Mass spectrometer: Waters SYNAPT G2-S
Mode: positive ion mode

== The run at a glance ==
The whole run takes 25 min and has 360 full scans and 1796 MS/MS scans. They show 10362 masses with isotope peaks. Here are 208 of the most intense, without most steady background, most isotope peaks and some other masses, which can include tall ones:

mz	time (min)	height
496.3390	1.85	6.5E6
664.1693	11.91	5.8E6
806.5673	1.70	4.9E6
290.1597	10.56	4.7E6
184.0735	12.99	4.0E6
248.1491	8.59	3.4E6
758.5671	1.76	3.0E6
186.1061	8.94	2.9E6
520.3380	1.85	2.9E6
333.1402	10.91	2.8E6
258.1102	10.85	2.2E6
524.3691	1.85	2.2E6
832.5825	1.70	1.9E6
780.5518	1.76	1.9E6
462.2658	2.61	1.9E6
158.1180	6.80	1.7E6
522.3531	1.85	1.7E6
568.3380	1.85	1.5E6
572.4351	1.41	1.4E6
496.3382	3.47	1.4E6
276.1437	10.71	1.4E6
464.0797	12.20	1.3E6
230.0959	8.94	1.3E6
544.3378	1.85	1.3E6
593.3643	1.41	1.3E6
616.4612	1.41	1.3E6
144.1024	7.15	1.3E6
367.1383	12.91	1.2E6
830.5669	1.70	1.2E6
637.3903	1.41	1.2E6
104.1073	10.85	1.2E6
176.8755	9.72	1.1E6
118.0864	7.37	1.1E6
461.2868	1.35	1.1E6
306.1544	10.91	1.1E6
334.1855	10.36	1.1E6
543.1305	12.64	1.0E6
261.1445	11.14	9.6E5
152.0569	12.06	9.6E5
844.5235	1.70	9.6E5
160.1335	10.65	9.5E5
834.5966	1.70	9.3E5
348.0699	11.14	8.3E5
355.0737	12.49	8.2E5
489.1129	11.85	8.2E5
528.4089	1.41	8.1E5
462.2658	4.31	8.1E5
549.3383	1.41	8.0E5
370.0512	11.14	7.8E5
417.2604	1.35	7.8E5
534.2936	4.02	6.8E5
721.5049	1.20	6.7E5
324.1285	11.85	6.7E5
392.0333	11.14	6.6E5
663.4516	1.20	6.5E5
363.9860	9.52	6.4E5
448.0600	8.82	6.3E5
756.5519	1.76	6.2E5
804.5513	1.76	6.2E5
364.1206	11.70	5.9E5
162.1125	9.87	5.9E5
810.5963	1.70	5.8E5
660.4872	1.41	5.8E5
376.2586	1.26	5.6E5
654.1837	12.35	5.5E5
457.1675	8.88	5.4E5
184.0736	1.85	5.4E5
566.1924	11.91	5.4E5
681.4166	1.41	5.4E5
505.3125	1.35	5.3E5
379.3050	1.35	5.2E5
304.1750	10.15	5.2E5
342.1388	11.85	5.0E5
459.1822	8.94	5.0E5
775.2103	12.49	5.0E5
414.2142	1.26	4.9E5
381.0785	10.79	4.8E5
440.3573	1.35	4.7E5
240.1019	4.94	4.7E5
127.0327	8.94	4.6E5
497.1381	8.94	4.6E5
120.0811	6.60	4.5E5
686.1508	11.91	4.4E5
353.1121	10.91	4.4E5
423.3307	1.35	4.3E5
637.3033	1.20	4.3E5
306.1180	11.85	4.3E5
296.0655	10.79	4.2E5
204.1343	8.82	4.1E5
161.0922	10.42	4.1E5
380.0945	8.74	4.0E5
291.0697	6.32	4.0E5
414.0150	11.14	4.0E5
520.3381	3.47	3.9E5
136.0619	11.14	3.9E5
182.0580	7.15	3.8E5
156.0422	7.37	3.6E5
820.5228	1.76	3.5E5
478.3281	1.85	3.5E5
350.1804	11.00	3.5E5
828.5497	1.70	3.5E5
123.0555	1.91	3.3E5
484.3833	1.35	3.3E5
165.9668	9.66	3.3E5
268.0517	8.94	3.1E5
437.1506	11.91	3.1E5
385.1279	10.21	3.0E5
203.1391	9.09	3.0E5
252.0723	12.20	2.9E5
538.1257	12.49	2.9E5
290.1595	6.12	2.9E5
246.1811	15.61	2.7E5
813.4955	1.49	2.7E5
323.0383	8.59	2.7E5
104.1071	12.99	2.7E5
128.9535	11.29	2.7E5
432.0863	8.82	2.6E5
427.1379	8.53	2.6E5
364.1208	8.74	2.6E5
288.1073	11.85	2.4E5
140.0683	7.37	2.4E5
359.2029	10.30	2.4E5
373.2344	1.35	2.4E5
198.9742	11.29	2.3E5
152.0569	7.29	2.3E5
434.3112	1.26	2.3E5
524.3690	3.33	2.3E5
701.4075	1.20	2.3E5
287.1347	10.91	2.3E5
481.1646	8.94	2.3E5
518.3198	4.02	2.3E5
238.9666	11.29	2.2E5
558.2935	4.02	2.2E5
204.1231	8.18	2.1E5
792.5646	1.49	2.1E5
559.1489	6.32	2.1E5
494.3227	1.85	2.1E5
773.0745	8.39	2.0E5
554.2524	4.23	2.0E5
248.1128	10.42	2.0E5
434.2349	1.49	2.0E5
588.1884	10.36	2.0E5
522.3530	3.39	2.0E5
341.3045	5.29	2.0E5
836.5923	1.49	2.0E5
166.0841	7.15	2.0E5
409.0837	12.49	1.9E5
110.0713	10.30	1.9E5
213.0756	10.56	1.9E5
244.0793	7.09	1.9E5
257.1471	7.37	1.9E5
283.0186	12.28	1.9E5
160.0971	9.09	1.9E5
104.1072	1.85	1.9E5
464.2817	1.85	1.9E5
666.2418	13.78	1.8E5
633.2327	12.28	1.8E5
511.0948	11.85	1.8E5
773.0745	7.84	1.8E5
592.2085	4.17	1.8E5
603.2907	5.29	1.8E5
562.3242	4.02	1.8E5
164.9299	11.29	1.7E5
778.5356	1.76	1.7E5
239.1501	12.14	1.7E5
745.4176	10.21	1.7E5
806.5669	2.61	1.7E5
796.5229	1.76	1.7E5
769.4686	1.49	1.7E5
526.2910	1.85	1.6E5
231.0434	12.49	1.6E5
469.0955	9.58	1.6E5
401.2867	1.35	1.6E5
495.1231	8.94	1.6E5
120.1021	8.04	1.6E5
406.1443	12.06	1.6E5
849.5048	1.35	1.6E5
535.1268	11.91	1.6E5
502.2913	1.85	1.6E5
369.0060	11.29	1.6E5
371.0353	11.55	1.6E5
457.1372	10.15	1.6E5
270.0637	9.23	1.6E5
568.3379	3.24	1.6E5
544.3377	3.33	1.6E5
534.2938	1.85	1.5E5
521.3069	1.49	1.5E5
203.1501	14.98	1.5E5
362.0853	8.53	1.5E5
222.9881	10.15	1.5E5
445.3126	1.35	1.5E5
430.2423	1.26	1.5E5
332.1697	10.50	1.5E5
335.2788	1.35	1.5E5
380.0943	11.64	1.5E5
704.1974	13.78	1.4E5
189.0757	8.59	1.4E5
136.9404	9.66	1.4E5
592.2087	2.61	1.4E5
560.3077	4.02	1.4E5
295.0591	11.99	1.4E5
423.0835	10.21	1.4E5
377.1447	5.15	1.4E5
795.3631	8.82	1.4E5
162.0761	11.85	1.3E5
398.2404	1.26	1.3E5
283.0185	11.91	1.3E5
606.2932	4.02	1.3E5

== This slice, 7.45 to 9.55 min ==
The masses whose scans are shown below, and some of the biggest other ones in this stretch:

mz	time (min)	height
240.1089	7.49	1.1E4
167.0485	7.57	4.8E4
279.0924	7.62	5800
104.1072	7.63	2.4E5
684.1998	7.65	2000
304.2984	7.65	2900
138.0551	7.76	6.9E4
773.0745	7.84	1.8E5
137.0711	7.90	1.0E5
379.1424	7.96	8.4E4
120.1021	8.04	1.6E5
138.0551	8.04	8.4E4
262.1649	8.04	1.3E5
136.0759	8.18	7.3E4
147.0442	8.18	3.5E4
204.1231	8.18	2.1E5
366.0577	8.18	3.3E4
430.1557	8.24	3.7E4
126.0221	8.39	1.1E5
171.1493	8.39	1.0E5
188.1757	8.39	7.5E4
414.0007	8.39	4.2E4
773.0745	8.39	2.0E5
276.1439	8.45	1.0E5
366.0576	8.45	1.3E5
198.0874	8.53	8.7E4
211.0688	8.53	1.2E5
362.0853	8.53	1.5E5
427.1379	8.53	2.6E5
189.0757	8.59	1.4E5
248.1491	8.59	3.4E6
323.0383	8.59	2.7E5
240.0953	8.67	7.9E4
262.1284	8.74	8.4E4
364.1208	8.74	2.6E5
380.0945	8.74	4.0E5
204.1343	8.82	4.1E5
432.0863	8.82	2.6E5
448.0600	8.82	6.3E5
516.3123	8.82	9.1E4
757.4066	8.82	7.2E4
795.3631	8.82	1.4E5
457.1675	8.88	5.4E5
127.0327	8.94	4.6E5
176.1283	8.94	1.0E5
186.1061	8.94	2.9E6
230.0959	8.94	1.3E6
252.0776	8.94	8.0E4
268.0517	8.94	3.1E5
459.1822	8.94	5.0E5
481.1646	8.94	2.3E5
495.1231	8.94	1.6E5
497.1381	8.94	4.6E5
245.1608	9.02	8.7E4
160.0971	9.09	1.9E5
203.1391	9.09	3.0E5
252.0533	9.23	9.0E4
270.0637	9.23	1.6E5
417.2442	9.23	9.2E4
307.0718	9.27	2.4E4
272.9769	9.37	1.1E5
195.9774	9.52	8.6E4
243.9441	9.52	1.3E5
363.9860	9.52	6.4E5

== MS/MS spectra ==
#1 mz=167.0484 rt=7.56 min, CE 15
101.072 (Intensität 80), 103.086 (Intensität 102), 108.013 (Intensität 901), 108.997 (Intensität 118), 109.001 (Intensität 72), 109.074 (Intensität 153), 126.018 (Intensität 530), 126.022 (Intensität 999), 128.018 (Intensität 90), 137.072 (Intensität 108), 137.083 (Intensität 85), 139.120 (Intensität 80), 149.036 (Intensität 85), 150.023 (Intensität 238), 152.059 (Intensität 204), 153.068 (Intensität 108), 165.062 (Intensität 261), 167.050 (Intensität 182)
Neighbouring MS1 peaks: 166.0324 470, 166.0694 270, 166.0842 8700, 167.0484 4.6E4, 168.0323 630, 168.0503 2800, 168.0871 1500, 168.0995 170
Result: Ion formula probably C4H11N2O3S+. The call may need more than this one scan. (p = 0.79)

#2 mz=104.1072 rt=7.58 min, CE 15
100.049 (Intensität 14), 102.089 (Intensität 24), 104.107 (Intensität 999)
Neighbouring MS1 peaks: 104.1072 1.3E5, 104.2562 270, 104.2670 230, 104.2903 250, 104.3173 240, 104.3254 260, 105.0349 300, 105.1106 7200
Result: Ion formula probably C5H14NO+. May be an in-source fragment.

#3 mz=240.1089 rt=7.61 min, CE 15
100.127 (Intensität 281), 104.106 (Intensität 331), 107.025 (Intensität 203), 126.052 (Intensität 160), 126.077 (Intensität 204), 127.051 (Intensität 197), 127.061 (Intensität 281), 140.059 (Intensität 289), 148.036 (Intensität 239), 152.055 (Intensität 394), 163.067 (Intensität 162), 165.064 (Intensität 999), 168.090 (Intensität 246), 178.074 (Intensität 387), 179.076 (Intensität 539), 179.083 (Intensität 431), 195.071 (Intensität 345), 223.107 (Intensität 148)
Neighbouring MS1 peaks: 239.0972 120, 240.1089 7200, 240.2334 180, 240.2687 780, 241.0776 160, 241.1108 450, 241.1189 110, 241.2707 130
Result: Tentatively Dihydrobiopterin, CC(O)C(O)C1=Nc2c([nH]c(N)nc2=O)NC1 (C9H13N5O3, [M+H]+).

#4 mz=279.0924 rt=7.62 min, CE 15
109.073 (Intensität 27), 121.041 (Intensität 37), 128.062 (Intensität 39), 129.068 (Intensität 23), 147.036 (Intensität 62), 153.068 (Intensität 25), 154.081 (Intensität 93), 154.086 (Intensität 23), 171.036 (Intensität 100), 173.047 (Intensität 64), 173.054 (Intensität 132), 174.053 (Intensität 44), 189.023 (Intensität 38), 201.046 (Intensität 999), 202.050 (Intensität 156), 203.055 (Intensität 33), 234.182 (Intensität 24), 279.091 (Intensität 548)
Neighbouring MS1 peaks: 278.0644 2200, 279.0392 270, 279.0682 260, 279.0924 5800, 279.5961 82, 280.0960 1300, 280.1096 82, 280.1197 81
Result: Tentatively Triphenylphosphine oxide, O=P(c1ccccc1)(c1ccccc1)c1ccccc1 (C18H15OP, [M+H]+). A better scan would help confirm this. (p = 0.69).
Possible structures for C18H15OP [M+H]+ (probability):
- 0.69 Triphenylphosphine oxide, O=P(c1ccccc1)(c1ccccc1)c1ccccc1
- 0.31 other

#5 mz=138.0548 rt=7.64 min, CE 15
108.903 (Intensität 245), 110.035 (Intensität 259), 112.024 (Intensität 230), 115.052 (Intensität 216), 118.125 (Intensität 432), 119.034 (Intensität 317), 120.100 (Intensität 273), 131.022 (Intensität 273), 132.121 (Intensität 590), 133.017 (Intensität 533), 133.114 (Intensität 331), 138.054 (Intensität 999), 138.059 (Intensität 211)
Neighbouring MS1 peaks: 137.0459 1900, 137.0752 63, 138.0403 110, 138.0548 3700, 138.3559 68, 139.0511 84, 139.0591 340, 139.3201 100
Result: Ion formula probably C7H8NO2+. Some main peaks are unassigned, so the spectrum may be mixed.

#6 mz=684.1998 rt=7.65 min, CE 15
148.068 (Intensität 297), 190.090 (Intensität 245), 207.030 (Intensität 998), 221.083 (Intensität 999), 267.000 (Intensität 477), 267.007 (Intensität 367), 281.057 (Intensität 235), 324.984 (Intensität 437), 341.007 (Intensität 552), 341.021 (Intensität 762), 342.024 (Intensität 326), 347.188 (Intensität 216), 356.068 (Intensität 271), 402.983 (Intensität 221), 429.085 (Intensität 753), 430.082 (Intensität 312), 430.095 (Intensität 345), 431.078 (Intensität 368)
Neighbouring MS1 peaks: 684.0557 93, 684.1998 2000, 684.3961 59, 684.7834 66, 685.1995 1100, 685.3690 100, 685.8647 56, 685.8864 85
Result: Reads as siloxane background ion. A better scan would help confirm this. (p = 0.93)

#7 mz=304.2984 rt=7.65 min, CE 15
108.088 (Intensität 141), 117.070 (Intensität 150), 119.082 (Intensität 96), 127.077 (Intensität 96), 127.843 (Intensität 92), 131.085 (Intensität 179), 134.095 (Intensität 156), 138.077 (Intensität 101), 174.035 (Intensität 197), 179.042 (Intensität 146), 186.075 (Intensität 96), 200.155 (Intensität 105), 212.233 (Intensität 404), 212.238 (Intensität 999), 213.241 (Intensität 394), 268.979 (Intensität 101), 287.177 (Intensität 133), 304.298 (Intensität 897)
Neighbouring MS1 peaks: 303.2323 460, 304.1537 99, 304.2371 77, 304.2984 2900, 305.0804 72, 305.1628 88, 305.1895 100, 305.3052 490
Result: Ion formula probably C21H38N+.

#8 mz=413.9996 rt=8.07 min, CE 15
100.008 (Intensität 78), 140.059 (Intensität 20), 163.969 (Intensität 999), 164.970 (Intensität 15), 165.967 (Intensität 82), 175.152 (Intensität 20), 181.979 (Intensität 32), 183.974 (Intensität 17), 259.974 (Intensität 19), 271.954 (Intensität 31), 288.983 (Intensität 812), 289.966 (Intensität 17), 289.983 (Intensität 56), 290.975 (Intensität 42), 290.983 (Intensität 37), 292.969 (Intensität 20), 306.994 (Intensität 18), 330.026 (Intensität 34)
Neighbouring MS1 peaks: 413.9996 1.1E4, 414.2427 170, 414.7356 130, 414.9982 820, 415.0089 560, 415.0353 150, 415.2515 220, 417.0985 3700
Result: Reads as inorganic or metal-containing ion. (p = 0.80)

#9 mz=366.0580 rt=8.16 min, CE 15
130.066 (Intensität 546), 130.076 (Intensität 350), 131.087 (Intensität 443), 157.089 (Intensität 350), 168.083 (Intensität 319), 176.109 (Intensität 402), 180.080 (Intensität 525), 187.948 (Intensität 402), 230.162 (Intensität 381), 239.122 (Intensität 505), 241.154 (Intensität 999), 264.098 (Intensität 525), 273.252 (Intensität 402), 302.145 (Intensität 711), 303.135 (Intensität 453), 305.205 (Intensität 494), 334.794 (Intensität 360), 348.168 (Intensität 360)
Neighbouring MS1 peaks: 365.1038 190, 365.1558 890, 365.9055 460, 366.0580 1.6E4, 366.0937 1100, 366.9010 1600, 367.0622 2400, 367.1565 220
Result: Low-mass fragments fit 130.066 C9H8N+.

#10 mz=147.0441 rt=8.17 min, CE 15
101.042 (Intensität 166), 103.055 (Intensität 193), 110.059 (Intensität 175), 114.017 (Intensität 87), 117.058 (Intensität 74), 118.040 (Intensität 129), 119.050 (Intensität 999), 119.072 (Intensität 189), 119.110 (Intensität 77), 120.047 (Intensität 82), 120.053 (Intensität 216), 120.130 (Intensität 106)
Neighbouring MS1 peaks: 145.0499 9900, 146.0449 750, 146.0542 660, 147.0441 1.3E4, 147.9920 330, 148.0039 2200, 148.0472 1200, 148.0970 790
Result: Ion formula C9H7O2+; adduct and structure open. This ion alone may not settle the call. (p = 0.93)

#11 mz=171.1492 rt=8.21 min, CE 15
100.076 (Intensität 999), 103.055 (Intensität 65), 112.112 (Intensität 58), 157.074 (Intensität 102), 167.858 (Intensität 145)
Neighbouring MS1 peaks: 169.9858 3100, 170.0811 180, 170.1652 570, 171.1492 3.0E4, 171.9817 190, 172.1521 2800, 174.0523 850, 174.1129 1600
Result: Ion formula probably C9H19N2O+. (p = 0.83)

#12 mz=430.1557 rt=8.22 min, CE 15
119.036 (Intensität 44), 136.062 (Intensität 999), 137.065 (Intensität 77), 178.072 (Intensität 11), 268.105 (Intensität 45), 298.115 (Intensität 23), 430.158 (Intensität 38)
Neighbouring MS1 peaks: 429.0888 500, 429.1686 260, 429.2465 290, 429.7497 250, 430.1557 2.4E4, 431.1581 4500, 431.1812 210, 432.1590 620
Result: Likely formula C16H23N5O9 ([M+H]+, ion C16H24N5O9+). (p = 0.98).
Possible structures for C16H23N5O9 [M+H]+ (probability):
- 0.22 Nc1ncnc2c1ncn2C1OC(CO)C(OC2OC(CO)C(O)C(O)C2O)C1O
- 0.13 Nc1ncnc2c1ncn2C1OC(COC2OC(CO)C(O)C(O)C2O)C(O)C1O (in silico)
- 0.65 other

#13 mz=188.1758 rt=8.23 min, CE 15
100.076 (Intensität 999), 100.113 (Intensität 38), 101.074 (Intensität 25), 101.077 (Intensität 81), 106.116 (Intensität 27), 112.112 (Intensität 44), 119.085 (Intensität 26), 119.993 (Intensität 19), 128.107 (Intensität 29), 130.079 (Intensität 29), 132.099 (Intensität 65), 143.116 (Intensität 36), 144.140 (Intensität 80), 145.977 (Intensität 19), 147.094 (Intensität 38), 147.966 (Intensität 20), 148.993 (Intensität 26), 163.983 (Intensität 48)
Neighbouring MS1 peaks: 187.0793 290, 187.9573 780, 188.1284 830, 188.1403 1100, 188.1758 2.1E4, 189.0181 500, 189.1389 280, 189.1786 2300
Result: Likely formula C9H21N3O ([M+H]+, ion C9H22N3O+). (p = 0.91)

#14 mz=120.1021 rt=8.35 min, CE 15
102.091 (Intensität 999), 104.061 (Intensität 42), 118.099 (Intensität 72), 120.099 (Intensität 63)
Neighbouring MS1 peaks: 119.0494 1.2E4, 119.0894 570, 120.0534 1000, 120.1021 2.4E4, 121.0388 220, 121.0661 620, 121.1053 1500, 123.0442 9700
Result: Ion formula C5H14NO2+; adduct and structure open. (p = 0.92)

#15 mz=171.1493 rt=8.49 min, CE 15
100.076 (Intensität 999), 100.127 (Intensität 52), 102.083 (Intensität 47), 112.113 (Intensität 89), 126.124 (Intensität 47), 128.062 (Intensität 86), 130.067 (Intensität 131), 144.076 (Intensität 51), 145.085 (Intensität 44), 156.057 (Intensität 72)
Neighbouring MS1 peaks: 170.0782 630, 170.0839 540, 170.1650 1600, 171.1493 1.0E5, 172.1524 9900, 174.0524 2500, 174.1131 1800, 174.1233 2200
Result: Ion formula probably C9H19N2O+. This ion alone may not settle the call. (p = 0.81)

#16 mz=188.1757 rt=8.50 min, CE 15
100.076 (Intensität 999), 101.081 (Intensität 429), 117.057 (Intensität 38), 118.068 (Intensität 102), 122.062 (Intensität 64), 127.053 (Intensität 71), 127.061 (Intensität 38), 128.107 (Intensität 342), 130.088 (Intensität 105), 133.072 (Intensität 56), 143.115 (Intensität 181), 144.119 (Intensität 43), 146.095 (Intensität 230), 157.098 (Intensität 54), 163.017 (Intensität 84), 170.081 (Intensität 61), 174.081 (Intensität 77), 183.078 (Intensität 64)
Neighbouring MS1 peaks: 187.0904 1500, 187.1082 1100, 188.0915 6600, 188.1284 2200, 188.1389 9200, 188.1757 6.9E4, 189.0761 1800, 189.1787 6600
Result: Likely formula C9H21N3O ([M+H]+, ion C9H22N3O+). A better scan would help confirm this. (p = 0.79)

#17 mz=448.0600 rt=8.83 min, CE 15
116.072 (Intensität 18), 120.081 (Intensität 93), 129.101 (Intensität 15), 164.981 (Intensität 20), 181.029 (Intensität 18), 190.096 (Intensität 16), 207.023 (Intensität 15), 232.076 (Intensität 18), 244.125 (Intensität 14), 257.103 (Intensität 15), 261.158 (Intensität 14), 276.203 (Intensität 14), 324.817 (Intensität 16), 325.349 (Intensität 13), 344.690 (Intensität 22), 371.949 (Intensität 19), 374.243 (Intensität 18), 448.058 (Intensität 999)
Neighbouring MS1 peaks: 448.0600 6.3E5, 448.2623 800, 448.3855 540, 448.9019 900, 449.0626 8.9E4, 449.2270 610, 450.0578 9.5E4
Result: Low-mass fragments fit 120.081 C8H10N+.

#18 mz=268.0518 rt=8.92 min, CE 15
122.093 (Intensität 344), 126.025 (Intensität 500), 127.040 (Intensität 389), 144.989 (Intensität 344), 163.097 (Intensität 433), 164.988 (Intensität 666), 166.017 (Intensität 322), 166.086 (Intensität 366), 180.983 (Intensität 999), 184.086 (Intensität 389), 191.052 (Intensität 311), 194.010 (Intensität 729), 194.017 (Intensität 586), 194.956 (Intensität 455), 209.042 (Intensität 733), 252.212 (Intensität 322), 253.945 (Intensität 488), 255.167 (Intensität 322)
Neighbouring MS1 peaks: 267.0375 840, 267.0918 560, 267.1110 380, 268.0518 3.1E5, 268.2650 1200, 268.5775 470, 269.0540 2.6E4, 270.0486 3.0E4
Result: Ion formula probably C9H15KN3O2S+. This ion alone may not settle the call.

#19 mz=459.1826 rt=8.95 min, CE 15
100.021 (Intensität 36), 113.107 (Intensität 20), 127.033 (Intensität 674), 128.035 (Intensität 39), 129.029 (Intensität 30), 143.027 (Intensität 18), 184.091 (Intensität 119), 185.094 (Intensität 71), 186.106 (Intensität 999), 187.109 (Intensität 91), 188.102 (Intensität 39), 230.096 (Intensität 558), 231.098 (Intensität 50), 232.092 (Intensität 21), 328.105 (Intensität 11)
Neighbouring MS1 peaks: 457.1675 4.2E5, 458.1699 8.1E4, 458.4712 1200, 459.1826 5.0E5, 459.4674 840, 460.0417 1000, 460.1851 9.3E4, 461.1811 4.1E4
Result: Appears at about the same time as scan 18, and together they fit one molecule, C9H15N3O2S, as [M+K]+ there and [2M+H]+ here. So this ion is probably C18H31N6O4S2+.

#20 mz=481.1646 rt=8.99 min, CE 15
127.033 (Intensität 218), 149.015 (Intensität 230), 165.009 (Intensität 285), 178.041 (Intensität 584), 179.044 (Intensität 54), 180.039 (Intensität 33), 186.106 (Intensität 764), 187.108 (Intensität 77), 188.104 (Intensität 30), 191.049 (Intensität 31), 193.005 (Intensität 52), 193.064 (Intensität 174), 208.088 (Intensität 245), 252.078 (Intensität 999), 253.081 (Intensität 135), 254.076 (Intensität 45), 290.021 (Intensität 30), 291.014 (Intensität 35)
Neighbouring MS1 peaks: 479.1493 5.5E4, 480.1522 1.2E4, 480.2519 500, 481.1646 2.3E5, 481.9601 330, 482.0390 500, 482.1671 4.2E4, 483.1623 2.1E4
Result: Appears at about the same time as scan 18, and the two masses fit one molecule, C9H15N3O2S, as [M+K]+ there and [2M+Na]+ here. Tentatively Ergothioneine, C[N+](C)(C)C(Cc1cnc([S-])[nH]1)C(=O)O (C9H15N3O2S, [2M+Na]+). This ion alone may not settle the call. (p = 0.56)

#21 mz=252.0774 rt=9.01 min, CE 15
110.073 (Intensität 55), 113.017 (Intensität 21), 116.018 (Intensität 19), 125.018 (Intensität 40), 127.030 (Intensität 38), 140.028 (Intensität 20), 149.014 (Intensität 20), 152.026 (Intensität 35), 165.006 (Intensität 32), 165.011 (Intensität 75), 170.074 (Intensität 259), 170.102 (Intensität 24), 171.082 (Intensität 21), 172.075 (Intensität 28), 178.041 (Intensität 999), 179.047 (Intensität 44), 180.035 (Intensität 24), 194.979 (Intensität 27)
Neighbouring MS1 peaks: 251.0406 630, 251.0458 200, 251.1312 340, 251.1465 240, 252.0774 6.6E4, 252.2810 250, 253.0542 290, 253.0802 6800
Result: Comes out with scan 20, and together they fit one molecule, C9H15N3O2S, as [2M+Na]+ there and [M+Na]+ here. Tentatively Ergothioneine, C[N+](C)(C)C(Cc1cnc([S-])[nH]1)C(=O)O (C9H15N3O2S, [M+Na]+). This ion alone may not settle the call. (p = 0.69)

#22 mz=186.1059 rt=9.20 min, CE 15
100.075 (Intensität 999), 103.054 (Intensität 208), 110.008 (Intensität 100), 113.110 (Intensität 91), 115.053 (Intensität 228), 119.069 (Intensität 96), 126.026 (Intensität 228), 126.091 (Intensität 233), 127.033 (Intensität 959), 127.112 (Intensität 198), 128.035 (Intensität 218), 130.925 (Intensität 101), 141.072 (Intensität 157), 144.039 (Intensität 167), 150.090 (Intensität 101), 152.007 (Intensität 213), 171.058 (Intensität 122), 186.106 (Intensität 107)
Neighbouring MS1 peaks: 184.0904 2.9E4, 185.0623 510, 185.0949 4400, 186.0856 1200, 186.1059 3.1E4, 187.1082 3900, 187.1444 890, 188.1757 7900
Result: Ion formula probably C8H16N3S+. A better scan would help confirm this. Some main peaks are unassigned, so the spectrum may be mixed.

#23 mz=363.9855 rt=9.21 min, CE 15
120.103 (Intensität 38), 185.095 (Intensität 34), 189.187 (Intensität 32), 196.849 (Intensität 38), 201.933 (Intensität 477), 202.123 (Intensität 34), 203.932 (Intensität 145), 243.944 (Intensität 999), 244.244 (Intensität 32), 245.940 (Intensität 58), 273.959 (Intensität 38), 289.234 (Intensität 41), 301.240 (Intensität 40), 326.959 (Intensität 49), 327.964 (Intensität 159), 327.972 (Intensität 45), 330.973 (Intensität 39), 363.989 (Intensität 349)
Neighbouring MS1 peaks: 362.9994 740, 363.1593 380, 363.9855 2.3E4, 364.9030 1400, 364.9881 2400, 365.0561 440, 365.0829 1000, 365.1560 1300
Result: Reads as inorganic or metal-containing ion. A better scan would help confirm this. (p = 0.78)

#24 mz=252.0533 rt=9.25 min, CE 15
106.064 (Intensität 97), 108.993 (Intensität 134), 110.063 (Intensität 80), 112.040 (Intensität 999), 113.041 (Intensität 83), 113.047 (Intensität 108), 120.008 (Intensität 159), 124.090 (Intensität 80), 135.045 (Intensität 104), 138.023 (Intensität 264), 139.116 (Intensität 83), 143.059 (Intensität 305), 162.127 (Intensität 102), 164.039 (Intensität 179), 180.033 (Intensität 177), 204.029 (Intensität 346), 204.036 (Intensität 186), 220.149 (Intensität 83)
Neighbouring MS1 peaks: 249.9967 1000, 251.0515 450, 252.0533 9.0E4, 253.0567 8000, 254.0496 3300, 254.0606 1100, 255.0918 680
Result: Ion formula C8H14NO6S+; adduct and structure open. This ion alone may not settle the call. (p = 0.94)

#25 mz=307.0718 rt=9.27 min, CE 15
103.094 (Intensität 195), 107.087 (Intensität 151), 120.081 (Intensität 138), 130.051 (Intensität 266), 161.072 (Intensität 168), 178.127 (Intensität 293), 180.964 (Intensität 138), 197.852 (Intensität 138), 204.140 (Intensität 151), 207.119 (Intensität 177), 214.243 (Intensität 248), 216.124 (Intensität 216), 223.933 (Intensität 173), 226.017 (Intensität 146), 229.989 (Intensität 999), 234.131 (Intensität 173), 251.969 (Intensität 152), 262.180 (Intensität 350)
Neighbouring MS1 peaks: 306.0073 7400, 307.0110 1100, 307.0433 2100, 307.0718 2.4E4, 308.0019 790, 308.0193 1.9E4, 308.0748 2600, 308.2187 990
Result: Unknown.

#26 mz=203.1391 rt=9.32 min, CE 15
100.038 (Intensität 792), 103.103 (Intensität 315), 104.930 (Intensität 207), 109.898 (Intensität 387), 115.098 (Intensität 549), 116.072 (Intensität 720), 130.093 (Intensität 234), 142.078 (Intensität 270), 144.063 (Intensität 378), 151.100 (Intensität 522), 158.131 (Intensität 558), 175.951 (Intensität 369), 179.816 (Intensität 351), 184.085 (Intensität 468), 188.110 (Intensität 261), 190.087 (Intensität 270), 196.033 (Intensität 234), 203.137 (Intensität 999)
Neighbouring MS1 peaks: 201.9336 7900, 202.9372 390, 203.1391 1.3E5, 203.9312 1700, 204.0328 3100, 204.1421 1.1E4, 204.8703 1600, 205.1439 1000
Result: Tentative formulas, best first: C9H19N2O3+ 0.11. Low-mass fragments fit 116.072 C5H10NO2+.

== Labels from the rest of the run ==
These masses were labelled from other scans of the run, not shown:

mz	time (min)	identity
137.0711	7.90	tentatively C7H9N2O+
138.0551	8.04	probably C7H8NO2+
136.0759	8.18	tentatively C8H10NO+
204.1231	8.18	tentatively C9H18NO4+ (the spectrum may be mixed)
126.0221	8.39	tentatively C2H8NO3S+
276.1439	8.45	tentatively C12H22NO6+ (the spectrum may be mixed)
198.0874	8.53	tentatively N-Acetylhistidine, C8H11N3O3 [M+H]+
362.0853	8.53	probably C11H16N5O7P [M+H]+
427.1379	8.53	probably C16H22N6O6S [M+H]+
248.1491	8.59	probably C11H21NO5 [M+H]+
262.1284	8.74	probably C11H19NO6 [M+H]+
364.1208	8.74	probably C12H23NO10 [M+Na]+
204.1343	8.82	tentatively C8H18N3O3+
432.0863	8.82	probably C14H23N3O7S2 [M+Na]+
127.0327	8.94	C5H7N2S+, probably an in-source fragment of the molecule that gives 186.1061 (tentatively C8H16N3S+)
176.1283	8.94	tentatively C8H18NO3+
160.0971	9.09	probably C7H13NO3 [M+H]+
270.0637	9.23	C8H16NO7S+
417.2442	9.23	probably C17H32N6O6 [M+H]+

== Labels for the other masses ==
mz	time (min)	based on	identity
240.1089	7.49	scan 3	tentatively Dihydrobiopterin, C9H13N5O3 [M+H]+
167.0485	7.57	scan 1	tentatively C4H11N2O3S+
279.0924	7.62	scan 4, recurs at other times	tentatively Triphenylphosphine oxide, C18H15OP [M+H]+, usually a lab contaminant (perhaps background, or a peak's tail)
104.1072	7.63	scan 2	tentatively C5H14NO+
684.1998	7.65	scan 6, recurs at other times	probably a siloxane background ion (perhaps background, or a peak's tail)
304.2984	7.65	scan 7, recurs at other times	tentatively C21H38N+ (perhaps background, or a peak's tail)
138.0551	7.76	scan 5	tentatively C7H8NO2+ (the spectrum may be mixed)
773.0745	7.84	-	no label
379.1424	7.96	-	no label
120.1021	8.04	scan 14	C5H14NO2+
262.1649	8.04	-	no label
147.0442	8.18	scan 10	probably C9H7O2+
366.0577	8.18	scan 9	no label
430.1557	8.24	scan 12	probably C16H23N5O9 [M+H]+
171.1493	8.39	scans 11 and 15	tentatively C9H19N2O+
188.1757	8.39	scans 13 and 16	probably C9H21N3O [M+H]+
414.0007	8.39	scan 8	probably an inorganic or metal-containing ion
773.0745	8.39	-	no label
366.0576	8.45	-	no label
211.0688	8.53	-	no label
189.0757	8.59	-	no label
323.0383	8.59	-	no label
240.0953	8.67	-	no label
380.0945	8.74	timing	probably [M+K]+ of the molecule that gives 364.1208 (C12H23NO10)
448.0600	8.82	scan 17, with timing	probably [M+K]+ of the molecule that gives 432.0863 (C14H23N3O7S2)
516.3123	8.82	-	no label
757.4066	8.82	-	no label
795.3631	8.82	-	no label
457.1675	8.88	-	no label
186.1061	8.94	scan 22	tentatively C8H16N3S+ (the spectrum may be mixed)
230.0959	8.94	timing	probably [M+H]+ of the molecule that gives 252.0776 (tentatively Ergothioneine)
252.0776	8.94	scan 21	tentatively Ergothioneine, C9H15N3O2S [M+Na]+
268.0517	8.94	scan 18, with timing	probably [M+K]+ of the molecule that gives 252.0776 (tentatively Ergothioneine)
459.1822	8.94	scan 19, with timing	probably [2M+H]+ of the molecule that gives 252.0776 (tentatively Ergothioneine)
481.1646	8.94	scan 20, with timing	probably [2M+Na]+ of the molecule that gives 252.0776 (tentatively Ergothioneine)
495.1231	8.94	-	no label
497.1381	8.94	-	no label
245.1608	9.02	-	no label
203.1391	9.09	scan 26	no label
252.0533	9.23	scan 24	probably C8H14NO6S+
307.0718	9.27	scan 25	no label
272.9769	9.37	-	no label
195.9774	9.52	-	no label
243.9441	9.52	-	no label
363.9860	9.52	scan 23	probably an inorganic or metal-containing ion

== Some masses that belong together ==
- At 8.74 min, 2 masses probably come from one molecule, C12H23NO10: 364.1208 [M+Na]+ and 380.0945 [M+K]+.
- At 8.82 min, 2 masses probably come from one molecule, C14H23N3O7S2: 432.0863 [M+Na]+ and 448.0600 [M+K]+.
- At 8.94 min, 5 masses probably come from one molecule, tentatively Ergothioneine (C9H15N3O2S): 252.0776 [M+Na]+, 230.0959 [M+H]+, 268.0517 [M+K]+, 459.1822 [2M+H]+ and 481.1646 [2M+Na]+.